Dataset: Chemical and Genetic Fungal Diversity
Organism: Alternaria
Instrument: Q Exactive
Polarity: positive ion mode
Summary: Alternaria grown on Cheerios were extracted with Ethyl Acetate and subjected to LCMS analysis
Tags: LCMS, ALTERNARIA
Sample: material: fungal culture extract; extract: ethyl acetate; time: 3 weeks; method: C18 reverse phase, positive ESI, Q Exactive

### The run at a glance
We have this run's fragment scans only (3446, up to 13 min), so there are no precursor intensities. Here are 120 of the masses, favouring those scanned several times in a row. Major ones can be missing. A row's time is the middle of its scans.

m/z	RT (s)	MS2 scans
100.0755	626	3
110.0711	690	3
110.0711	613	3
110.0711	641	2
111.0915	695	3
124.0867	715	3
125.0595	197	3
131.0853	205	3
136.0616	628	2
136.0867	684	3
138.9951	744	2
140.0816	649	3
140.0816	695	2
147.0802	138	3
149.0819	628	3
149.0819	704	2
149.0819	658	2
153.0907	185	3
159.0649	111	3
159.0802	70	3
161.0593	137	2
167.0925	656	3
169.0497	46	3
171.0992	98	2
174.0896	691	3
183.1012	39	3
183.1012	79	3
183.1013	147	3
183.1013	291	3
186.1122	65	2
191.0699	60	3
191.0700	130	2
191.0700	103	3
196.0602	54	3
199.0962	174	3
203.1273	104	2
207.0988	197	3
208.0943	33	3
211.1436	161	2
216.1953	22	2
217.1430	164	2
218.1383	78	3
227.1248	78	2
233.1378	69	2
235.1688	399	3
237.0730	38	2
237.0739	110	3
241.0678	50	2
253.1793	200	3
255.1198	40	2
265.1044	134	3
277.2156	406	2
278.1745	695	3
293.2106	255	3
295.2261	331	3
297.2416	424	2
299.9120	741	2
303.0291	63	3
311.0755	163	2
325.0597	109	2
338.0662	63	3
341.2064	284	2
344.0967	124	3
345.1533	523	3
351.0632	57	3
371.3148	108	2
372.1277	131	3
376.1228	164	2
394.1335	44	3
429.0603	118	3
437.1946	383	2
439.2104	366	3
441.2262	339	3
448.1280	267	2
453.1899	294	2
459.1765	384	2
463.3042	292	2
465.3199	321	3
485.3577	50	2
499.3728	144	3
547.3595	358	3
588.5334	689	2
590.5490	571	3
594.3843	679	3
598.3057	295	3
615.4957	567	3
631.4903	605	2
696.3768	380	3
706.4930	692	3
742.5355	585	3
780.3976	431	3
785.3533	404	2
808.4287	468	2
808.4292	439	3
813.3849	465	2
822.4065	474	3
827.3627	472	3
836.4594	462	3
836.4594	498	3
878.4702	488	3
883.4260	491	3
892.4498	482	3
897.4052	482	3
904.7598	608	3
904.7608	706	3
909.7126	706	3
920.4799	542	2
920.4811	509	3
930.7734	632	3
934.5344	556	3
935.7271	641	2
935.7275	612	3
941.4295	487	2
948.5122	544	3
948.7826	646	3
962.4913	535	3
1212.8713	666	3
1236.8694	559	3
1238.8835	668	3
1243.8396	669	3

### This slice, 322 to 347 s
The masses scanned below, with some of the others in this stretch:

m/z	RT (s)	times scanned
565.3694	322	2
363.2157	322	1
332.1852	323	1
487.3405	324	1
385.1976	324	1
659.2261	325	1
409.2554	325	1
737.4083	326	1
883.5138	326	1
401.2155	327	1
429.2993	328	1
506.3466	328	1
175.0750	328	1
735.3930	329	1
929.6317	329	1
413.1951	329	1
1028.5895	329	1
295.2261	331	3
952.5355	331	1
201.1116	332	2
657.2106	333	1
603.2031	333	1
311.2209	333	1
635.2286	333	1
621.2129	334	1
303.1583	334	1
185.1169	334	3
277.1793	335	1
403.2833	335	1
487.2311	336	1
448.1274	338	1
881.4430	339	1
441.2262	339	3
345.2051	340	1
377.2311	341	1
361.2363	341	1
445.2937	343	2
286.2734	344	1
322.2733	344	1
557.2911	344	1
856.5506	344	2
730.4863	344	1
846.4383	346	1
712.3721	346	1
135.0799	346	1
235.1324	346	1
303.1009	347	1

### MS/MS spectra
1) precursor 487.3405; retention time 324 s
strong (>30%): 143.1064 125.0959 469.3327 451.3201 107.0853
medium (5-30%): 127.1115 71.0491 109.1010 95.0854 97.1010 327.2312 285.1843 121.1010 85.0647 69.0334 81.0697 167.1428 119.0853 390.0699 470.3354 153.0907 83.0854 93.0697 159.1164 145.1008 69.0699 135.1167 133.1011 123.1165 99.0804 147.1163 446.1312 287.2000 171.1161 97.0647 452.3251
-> Ion C30H47O5+, likely [M+H]+ of C30H46O5; structure open. (p = 0.83).
Peak assignments: 69.0334: C4H5O+; 69.0699: C5H9+; 71.0491: C4H7O+; 81.0697: C6H9+; 83.0854: C6H11+; 85.0647: C5H9O+; 93.0697: C7H9+; 95.0854: C7H11+; 97.0647: C6H9O+; 97.1010: C7H13+; 99.0804: C6H11O+; 107.0853: C8H11+; 109.1010: C8H13+; 119.0853: C9H11+; 121.1010: C9H13+; 123.1165: C9H15+; 125.0959: C8H13O+; 127.1115: C8H15O+; 133.1011: C10H13+; 135.1167: C10H15+; 143.1064: C8H15O2+; 145.1008: C11H13+; 147.1163: C11H15+; 153.0907: C9H13O2+; 159.1164: C12H15+; 167.1428: C11H19O+; 171.1161: C13H15+; 285.1843: C19H25O2+; 287.2000: C19H27O2+; 327.2312: C22H31O2+; 451.3201: C30H43O3+

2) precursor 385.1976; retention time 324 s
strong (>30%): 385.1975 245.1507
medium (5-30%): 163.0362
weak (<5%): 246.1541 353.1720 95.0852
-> Ion C21H30NaO5+, likely [M+Na]+ of C21H30O5; structure open. (p = 0.72).
Candidates for C21H30O5 [M+Na]+, with the chance of each: Talarolutin A, CC1CC(=O)C2=C(O1)OC1(C)CCC3C(C)(C)C(O)CC(=O)C3(C)C1C2, p=0.06; CC1CC(=O)C2=C(O1)OC1(C)CCC3(O)C(C)(C)CCC(=O)C3(C)C1C2, p=0.04; not listed, p=0.90
Peak assignments: 163.0362: C7H8NaO3+; 245.1507: C14H22NaO2+; 385.1975: precursor

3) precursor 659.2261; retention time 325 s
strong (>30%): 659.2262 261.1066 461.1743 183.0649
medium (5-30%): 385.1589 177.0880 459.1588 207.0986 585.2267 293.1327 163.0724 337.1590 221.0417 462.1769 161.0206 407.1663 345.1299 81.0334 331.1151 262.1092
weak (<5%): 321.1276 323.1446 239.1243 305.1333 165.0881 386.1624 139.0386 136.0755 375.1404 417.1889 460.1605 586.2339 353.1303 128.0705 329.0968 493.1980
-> Losses from the precursor: C2H2O3 to 585.2267. Fragments with one fitting formula: 81.0334 C5H5O+.

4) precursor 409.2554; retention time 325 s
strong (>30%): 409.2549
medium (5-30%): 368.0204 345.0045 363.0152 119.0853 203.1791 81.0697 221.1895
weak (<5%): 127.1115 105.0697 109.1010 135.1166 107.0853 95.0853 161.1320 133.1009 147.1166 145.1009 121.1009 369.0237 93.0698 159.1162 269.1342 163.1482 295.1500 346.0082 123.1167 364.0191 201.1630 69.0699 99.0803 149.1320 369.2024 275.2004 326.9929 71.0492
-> Ion C21H38NaO6+, likely [M+Na]+ of C21H38O6; structure open. This ion alone may not settle the call. (p = 0.88).
Peak assignments: 69.0699: C5H9+; 71.0492: C4H7O+; 81.0697: C6H9+; 93.0698: C7H9+; 95.0853: C7H11+; 99.0803: C6H11O+; 105.0697: C8H9+; 107.0853: C8H11+; 109.1010: C8H13+; 119.0853: C9H11+; 121.1009: C9H13+; 123.1167: C9H15+; 127.1115: C8H15O+; 133.1009: C10H13+; 135.1166: C10H15+; 145.1009: C11H13+; 147.1166: C11H15+; 149.1320: C11H17+; 159.1162: C12H15+; 161.1320: C12H17+; 163.1482: C12H19+; 201.1630: C15H21+; 203.1791: C15H23+; 221.1895: C15H25O+; 275.2004: C18H27O2+; 295.1500: C14H24NaO5+; 409.2549: precursor

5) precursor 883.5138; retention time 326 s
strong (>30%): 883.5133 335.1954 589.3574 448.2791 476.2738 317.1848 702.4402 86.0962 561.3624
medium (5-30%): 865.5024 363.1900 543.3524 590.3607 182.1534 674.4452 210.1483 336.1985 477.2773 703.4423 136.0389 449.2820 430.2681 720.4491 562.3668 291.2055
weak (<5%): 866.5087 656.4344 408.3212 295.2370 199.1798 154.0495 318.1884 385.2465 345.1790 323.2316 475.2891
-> Losses from the precursor: H2O to 865.5024. Fragments with one fitting formula: 154.0495 C7H8NO3+, 86.0962 C5H12N+. Commonly read as 86.0962 (leucine or isoleucine immonium), though other structures fit.

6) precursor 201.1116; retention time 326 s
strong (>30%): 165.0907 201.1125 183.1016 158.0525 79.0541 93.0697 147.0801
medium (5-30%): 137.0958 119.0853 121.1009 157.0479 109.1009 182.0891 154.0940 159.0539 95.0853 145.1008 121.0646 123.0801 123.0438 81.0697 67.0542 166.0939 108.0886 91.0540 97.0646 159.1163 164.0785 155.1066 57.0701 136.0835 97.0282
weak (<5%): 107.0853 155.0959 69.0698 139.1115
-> Ion C10H17O4+, likely [M+H]+ of C10H16O4; structure open. (p = 0.95).
Peak assignments: 57.0701: C4H9+; 67.0542: C5H7+; 69.0698: C5H9+; 79.0541: C6H7+; 81.0697: C6H9+; 91.0540: C7H7+; 93.0697: C7H9+; 95.0853: C7H11+; 97.0282: C5H5O2+; 97.0646: C6H9O+; 107.0853: C8H11+; 109.1009: C8H13+; 119.0853: C9H11+; 121.0646: C8H9O+; 121.1009: C9H13+; 123.0438: C7H7O2+; 123.0801: C8H11O+; 137.0958: C9H13O+; 139.1115: C9H15O+; 147.0801: C10H11O+; 155.1066: C9H15O2+; 165.0907: C10H13O2+; 183.1016: C10H15O3+; 201.1125: precursor

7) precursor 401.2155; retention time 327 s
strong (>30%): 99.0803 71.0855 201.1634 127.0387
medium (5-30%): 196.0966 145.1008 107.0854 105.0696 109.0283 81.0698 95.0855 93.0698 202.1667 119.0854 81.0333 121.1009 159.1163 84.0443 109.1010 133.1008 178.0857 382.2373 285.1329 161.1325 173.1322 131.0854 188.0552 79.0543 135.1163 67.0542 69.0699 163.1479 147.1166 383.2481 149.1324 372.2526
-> Ion C20H33O8+, likely [M+H]+ of C20H32O8; structure open. (p = 0.72).
Peak assignments: 67.0542: C5H7+; 69.0699: C5H9+; 71.0855: C5H11+; 79.0543: C6H7+; 81.0333: C5H5O+; 81.0698: C6H9+; 93.0698: C7H9+; 95.0855: C7H11+; 99.0803: C6H11O+; 105.0696: C8H9+; 107.0854: C8H11+; 109.0283: C6H5O2+; 109.1010: C8H13+; 119.0854: C9H11+; 121.1009: C9H13+; 127.0387: C6H7O3+; 131.0854: C10H11+; 133.1008: C10H13+; 135.1163: C10H15+; 145.1008: C11H13+; 147.1166: C11H15+; 149.1324: C11H17+; 159.1163: C12H15+; 161.1325: C12H17+; 163.1479: C12H19+; 173.1322: C13H17+; 201.1634: C15H21+; 285.1329: C14H21O6+

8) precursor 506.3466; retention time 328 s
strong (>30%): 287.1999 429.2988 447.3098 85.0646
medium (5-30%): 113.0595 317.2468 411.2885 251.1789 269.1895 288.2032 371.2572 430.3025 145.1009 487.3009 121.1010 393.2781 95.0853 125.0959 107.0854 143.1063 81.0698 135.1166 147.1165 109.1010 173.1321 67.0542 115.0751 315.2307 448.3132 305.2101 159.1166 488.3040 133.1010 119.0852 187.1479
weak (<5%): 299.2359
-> Ion C29H48NO6+, likely [M+NH4]+ of C29H44O6; structure open. (p = 0.81).
Candidates for C29H44O6 [M+NH4]+, with the chance of each: CC(=O)OC1CC(C)COC12OC1CC3C4CC(=O)C5CC(O)CCC5(C)C4CCC3(C)C1C2C, p=0.16; not listed, p=0.84
Peak assignments: 67.0542: C5H7+; 81.0698: C6H9+; 85.0646: C5H9O+; 95.0853: C7H11+; 107.0854: C8H11+; 109.1010: C8H13+; 113.0595: C6H9O2+; 115.0751: C6H11O2+; 119.0852: C9H11+; 121.1010: C9H13+; 125.0959: C8H13O+; 133.1010: C10H13+; 135.1166: C10H15+; 143.1063: C8H15O2+; 145.1009: C11H13+; 147.1165: C11H15+; 159.1166: C12H15+; 173.1321: C13H17+; 187.1479: C14H19+; 251.1789: C19H23+; 269.1895: C19H25O+; 287.1999: C19H27O2+; 299.2359: C21H31O+; 305.2101: C19H29O3+; 315.2307: C21H31O2+; 317.2468: C21H33O2+; 371.2572: C24H35O3+; 393.2781: C27H37O2+; 411.2885: C27H39O3+; 429.2988: C27H41O4+; 447.3098: C27H43O5+

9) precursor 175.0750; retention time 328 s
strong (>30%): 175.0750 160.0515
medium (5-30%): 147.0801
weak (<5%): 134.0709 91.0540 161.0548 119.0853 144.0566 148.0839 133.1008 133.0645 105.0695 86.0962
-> Composition C11H11O2+; not identified further. (p = 1.00).
Peak assignments: 91.0540: C7H7+; 119.0853: C9H11+; 147.0801: C10H11O+; 160.0515: C10H8O2+•; 175.0750: precursor

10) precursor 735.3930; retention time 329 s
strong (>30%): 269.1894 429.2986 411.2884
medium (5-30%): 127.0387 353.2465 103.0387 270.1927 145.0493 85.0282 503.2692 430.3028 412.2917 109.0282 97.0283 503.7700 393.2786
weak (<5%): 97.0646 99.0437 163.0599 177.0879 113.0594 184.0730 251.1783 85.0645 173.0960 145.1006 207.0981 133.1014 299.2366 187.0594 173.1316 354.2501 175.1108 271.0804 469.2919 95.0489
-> Ion C39H59O13+, likely [M+H]+ of C39H58O13; structure open. (p = 0.87).
Peak assignments: 85.0282: C4H5O2+; 97.0283: C5H5O2+; 97.0646: C6H9O+; 99.0437: C5H7O2+; 103.0387: C4H7O3+; 109.0282: C6H5O2+; 127.0387: C6H7O3+; 145.0493: C6H9O4+; 163.0599: C6H11O5+; 269.1894: C19H25O+; 353.2465: C24H33O2+; 393.2786: C27H37O2+; 411.2884: C27H39O3+; 429.2986: C27H41O4+; 503.2692: C21H43O13+

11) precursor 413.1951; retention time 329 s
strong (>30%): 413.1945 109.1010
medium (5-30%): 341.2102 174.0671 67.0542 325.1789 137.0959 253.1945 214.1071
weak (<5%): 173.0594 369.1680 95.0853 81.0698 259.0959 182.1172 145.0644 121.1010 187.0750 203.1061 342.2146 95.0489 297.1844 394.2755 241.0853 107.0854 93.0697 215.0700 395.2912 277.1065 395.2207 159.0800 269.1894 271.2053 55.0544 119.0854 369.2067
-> Ion C24H29O6+, likely [M+H]+ of C24H28O6; structure open. (p = 0.87).
Peak assignments: 55.0544: C4H7+; 67.0542: C5H7+; 81.0698: C6H9+; 93.0697: C7H9+; 95.0489: C6H7O+; 95.0853: C7H11+; 107.0854: C8H11+; 109.1010: C8H13+; 119.0854: C9H11+; 121.1010: C9H13+; 137.0959: C9H13O+; 145.0644: C10H9O+; 159.0800: C11H11O+; 173.0594: C11H9O2+; 174.0671: C11H10O2+•; 187.0750: C12H11O2+; 203.1061: C13H15O2+; 215.0700: C13H11O3+; 241.0853: C15H13O3+; 253.1945: C19H25+; 259.0959: C15H15O4+; 269.1894: C19H25O+; 277.1065: C15H17O5+; 297.1844: C20H25O2+; 325.1789: C21H25O3+; 341.2102: C22H29O3+; 369.1680: C22H25O5+; 413.1945: precursor

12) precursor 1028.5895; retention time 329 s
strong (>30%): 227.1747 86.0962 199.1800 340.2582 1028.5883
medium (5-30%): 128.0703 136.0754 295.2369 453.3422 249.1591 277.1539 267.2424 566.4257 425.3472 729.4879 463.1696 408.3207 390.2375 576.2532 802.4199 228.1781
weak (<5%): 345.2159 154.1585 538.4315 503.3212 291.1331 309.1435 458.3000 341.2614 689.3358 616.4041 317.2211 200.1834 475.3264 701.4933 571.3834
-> Fragments with one fitting formula: 136.0754 C8H10NO+, 128.0703 C6H10NO2+, 86.0962 C5H12N+. Commonly read as 136.0754 (tyrosine immonium), 86.0962 (leucine or isoleucine immonium), though other structures fit.

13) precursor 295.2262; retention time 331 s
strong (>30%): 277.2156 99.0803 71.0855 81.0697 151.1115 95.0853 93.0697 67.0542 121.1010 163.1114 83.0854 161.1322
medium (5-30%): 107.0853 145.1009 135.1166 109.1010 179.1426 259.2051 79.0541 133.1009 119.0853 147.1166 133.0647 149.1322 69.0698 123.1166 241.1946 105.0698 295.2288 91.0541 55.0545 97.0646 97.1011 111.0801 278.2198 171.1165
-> Composition C18H31O3+; not identified further. (p = 1.00). Class: Fatty Acyls.
Peak assignments: 55.0545: C4H7+; 67.0542: C5H7+; 69.0698: C5H9+; 71.0855: C5H11+; 79.0541: C6H7+; 81.0697: C6H9+; 83.0854: C6H11+; 91.0541: C7H7+; 93.0697: C7H9+; 95.0853: C7H11+; 97.0646: C6H9O+; 97.1011: C7H13+; 99.0803: C6H11O+; 105.0698: C8H9+; 107.0853: C8H11+; 109.1010: C8H13+; 111.0801: C7H11O+; 119.0853: C9H11+; 121.1010: C9H13+; 123.1166: C9H15+; 133.0647: C9H9O+; 133.1009: C10H13+; 135.1166: C10H15+; 145.1009: C11H13+; 147.1166: C11H15+; 149.1322: C11H17+; 151.1115: C10H15O+; 161.1322: C12H17+; 163.1114: C11H15O+; 179.1426: C12H19O+; 241.1946: C18H25+; 259.2051: C18H27O+; 277.2156: C18H29O2+; 295.2288: precursor

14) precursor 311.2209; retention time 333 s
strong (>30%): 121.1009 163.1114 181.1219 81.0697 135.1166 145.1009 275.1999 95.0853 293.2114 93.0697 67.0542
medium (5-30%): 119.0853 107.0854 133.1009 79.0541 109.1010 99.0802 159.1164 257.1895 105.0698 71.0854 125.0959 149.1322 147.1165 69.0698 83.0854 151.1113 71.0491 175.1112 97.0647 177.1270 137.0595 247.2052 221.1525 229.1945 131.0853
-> Composition C18H31O4+; not identified further. (p = 1.00).
Peak assignments: 67.0542: C5H7+; 69.0698: C5H9+; 71.0491: C4H7O+; 71.0854: C5H11+; 79.0541: C6H7+; 81.0697: C6H9+; 83.0854: C6H11+; 93.0697: C7H9+; 95.0853: C7H11+; 97.0647: C6H9O+; 99.0802: C6H11O+; 105.0698: C8H9+; 107.0854: C8H11+; 109.1010: C8H13+; 119.0853: C9H11+; 121.1009: C9H13+; 125.0959: C8H13O+; 131.0853: C10H11+; 133.1009: C10H13+; 135.1166: C10H15+; 137.0595: C8H9O2+; 145.1009: C11H13+; 147.1165: C11H15+; 149.1322: C11H17+; 151.1113: C10H15O+; 159.1164: C12H15+; 163.1114: C11H15O+; 177.1270: C12H17O+; 181.1219: C11H17O2+; 221.1525: C14H21O2+; 229.1945: C17H25+; 247.2052: C17H27O+; 257.1895: C18H25O+; 275.1999: C18H27O2+; 293.2114: C18H29O3+

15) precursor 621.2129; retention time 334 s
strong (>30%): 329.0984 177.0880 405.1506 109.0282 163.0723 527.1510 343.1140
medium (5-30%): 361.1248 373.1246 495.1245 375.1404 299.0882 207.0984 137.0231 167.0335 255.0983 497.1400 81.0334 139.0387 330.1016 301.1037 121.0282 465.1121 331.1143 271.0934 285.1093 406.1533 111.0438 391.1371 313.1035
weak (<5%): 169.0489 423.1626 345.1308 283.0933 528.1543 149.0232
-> Fragments with one fitting formula: 139.0387 C7H7O3+, 111.0438 C6H7O2+, 109.0282 C6H5O2+, 81.0334 C5H5O+.

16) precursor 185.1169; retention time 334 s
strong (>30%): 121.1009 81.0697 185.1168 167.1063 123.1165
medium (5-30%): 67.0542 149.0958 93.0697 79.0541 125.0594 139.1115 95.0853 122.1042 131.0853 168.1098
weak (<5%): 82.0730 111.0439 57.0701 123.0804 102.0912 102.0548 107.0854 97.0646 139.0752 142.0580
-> Ion C10H17O3+, likely [M+H]+ of C10H16O3; structure open. (p = 0.94).
Peak assignments: 67.0542: C5H7+; 79.0541: C6H7+; 81.0697: C6H9+; 93.0697: C7H9+; 95.0853: C7H11+; 121.1009: C9H13+; 123.1165: C9H15+; 125.0594: C7H9O2+; 131.0853: C10H11+; 139.1115: C9H15O+; 149.0958: C10H13O+; 167.1063: C10H15O2+; 185.1168: precursor

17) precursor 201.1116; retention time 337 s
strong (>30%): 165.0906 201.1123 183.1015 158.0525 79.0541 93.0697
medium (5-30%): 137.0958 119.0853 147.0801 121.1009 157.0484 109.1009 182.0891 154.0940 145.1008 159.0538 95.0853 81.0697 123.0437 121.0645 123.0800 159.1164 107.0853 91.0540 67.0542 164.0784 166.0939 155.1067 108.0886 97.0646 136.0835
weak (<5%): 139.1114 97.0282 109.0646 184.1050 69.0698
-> Ion C10H17O4+, likely [M+H]+ of C10H16O4; structure open. (p = 0.95).
Peak assignments: 67.0542: C5H7+; 79.0541: C6H7+; 81.0697: C6H9+; 91.0540: C7H7+; 93.0697: C7H9+; 95.0853: C7H11+; 97.0282: C5H5O2+; 97.0646: C6H9O+; 107.0853: C8H11+; 109.0646: C7H9O+; 109.1009: C8H13+; 119.0853: C9H11+; 121.0645: C8H9O+; 121.1009: C9H13+; 123.0437: C7H7O2+; 123.0800: C8H11O+; 137.0958: C9H13O+; 139.1114: C9H15O+; 147.0801: C10H11O+; 155.1067: C9H15O2+; 157.0484: C7H9O4+; 165.0906: C10H13O2+; 183.1015: C10H15O3+; 201.1123: precursor

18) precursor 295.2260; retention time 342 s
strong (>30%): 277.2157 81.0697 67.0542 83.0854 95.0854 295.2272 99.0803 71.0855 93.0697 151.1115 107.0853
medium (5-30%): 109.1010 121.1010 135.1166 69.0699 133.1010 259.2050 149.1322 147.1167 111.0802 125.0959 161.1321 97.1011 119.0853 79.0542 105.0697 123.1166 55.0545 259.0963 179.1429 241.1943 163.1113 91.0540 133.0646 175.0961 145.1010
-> Composition C18H31O3+; not identified further. (p = 1.00).
Peak assignments: 55.0545: C4H7+; 67.0542: C5H7+; 69.0699: C5H9+; 71.0855: C5H11+; 79.0542: C6H7+; 81.0697: C6H9+; 83.0854: C6H11+; 91.0540: C7H7+; 93.0697: C7H9+; 95.0854: C7H11+; 97.1011: C7H13+; 99.0803: C6H11O+; 105.0697: C8H9+; 107.0853: C8H11+; 109.1010: C8H13+; 111.0802: C7H11O+; 119.0853: C9H11+; 121.1010: C9H13+; 123.1166: C9H15+; 125.0959: C8H13O+; 133.0646: C9H9O+; 133.1010: C10H13+; 135.1166: C10H15+; 145.1010: C11H13+; 147.1167: C11H15+; 149.1322: C11H17+; 151.1115: C10H15O+; 161.1321: C12H17+; 163.1113: C11H15O+; 179.1429: C12H19O+; 241.1943: C18H25+; 259.2050: C18H27O+; 277.2157: C18H29O2+; 295.2272: precursor

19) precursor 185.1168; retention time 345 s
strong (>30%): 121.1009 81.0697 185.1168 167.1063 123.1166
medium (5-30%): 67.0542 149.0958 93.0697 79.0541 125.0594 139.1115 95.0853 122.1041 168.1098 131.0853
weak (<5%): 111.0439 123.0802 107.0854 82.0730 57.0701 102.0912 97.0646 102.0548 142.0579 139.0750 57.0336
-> Ion C10H17O3+, likely [M+H]+ of C10H16O3; structure open. (p = 0.94).
Peak assignments: 67.0542: C5H7+; 79.0541: C6H7+; 81.0697: C6H9+; 93.0697: C7H9+; 95.0853: C7H11+; 121.1009: C9H13+; 123.1166: C9H15+; 125.0594: C7H9O2+; 131.0853: C10H11+; 139.1115: C9H15O+; 149.0958: C10H13O+; 167.1063: C10H15O2+; 185.1168: precursor

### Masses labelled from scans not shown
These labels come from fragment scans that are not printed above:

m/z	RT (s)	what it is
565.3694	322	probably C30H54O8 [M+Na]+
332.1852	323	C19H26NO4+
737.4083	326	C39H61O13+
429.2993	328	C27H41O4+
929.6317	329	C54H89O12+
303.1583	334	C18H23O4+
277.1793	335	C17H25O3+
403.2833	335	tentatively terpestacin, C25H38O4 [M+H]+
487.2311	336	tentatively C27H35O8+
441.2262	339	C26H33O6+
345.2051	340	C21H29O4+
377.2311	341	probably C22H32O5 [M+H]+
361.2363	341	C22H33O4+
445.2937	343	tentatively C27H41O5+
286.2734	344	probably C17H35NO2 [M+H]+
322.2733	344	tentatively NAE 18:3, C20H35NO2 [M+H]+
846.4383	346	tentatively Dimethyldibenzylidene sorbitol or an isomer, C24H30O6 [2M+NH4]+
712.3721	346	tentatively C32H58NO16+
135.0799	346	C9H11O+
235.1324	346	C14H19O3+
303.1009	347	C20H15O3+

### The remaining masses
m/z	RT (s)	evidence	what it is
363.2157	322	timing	probably [M+H]+ of the molecule that gives 385.1976 (C21H30O5)
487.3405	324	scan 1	probably C30H46O5 [M+H]+
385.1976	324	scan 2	probably C21H30O5 [M+Na]+
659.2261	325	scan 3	unknown
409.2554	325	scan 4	probably C21H38O6 [M+Na]+
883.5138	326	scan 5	unknown
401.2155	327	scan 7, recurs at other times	probably C20H32O8 [M+H]+ (perhaps background, or a peak's tail)
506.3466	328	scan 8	probably C29H44O6 [M+NH4]+
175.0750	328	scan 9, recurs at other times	C11H11O2+ (perhaps background, or a peak's tail)
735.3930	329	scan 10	probably C39H58O13 [M+H]+
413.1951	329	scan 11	probably C24H28O6 [M+H]+
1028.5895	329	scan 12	unknown
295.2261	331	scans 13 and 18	C18H31O3+
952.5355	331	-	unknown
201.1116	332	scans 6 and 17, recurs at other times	probably C10H16O4 [M+H]+ (perhaps background, or a peak's tail)
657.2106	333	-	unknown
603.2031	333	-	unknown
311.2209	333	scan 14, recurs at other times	C18H31O4+ (perhaps background, or a peak's tail)
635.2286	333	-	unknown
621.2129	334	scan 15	unknown
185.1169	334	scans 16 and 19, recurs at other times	probably C10H16O3 [M+H]+ (perhaps background, or a peak's tail)
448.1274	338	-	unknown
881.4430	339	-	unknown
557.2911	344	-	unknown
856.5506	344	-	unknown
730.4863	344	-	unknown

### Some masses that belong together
- At 324 s, 2 masses probably come from one molecule, C21H30O5: 385.1976 [M+Na]+ and 363.2157 [M+H]+.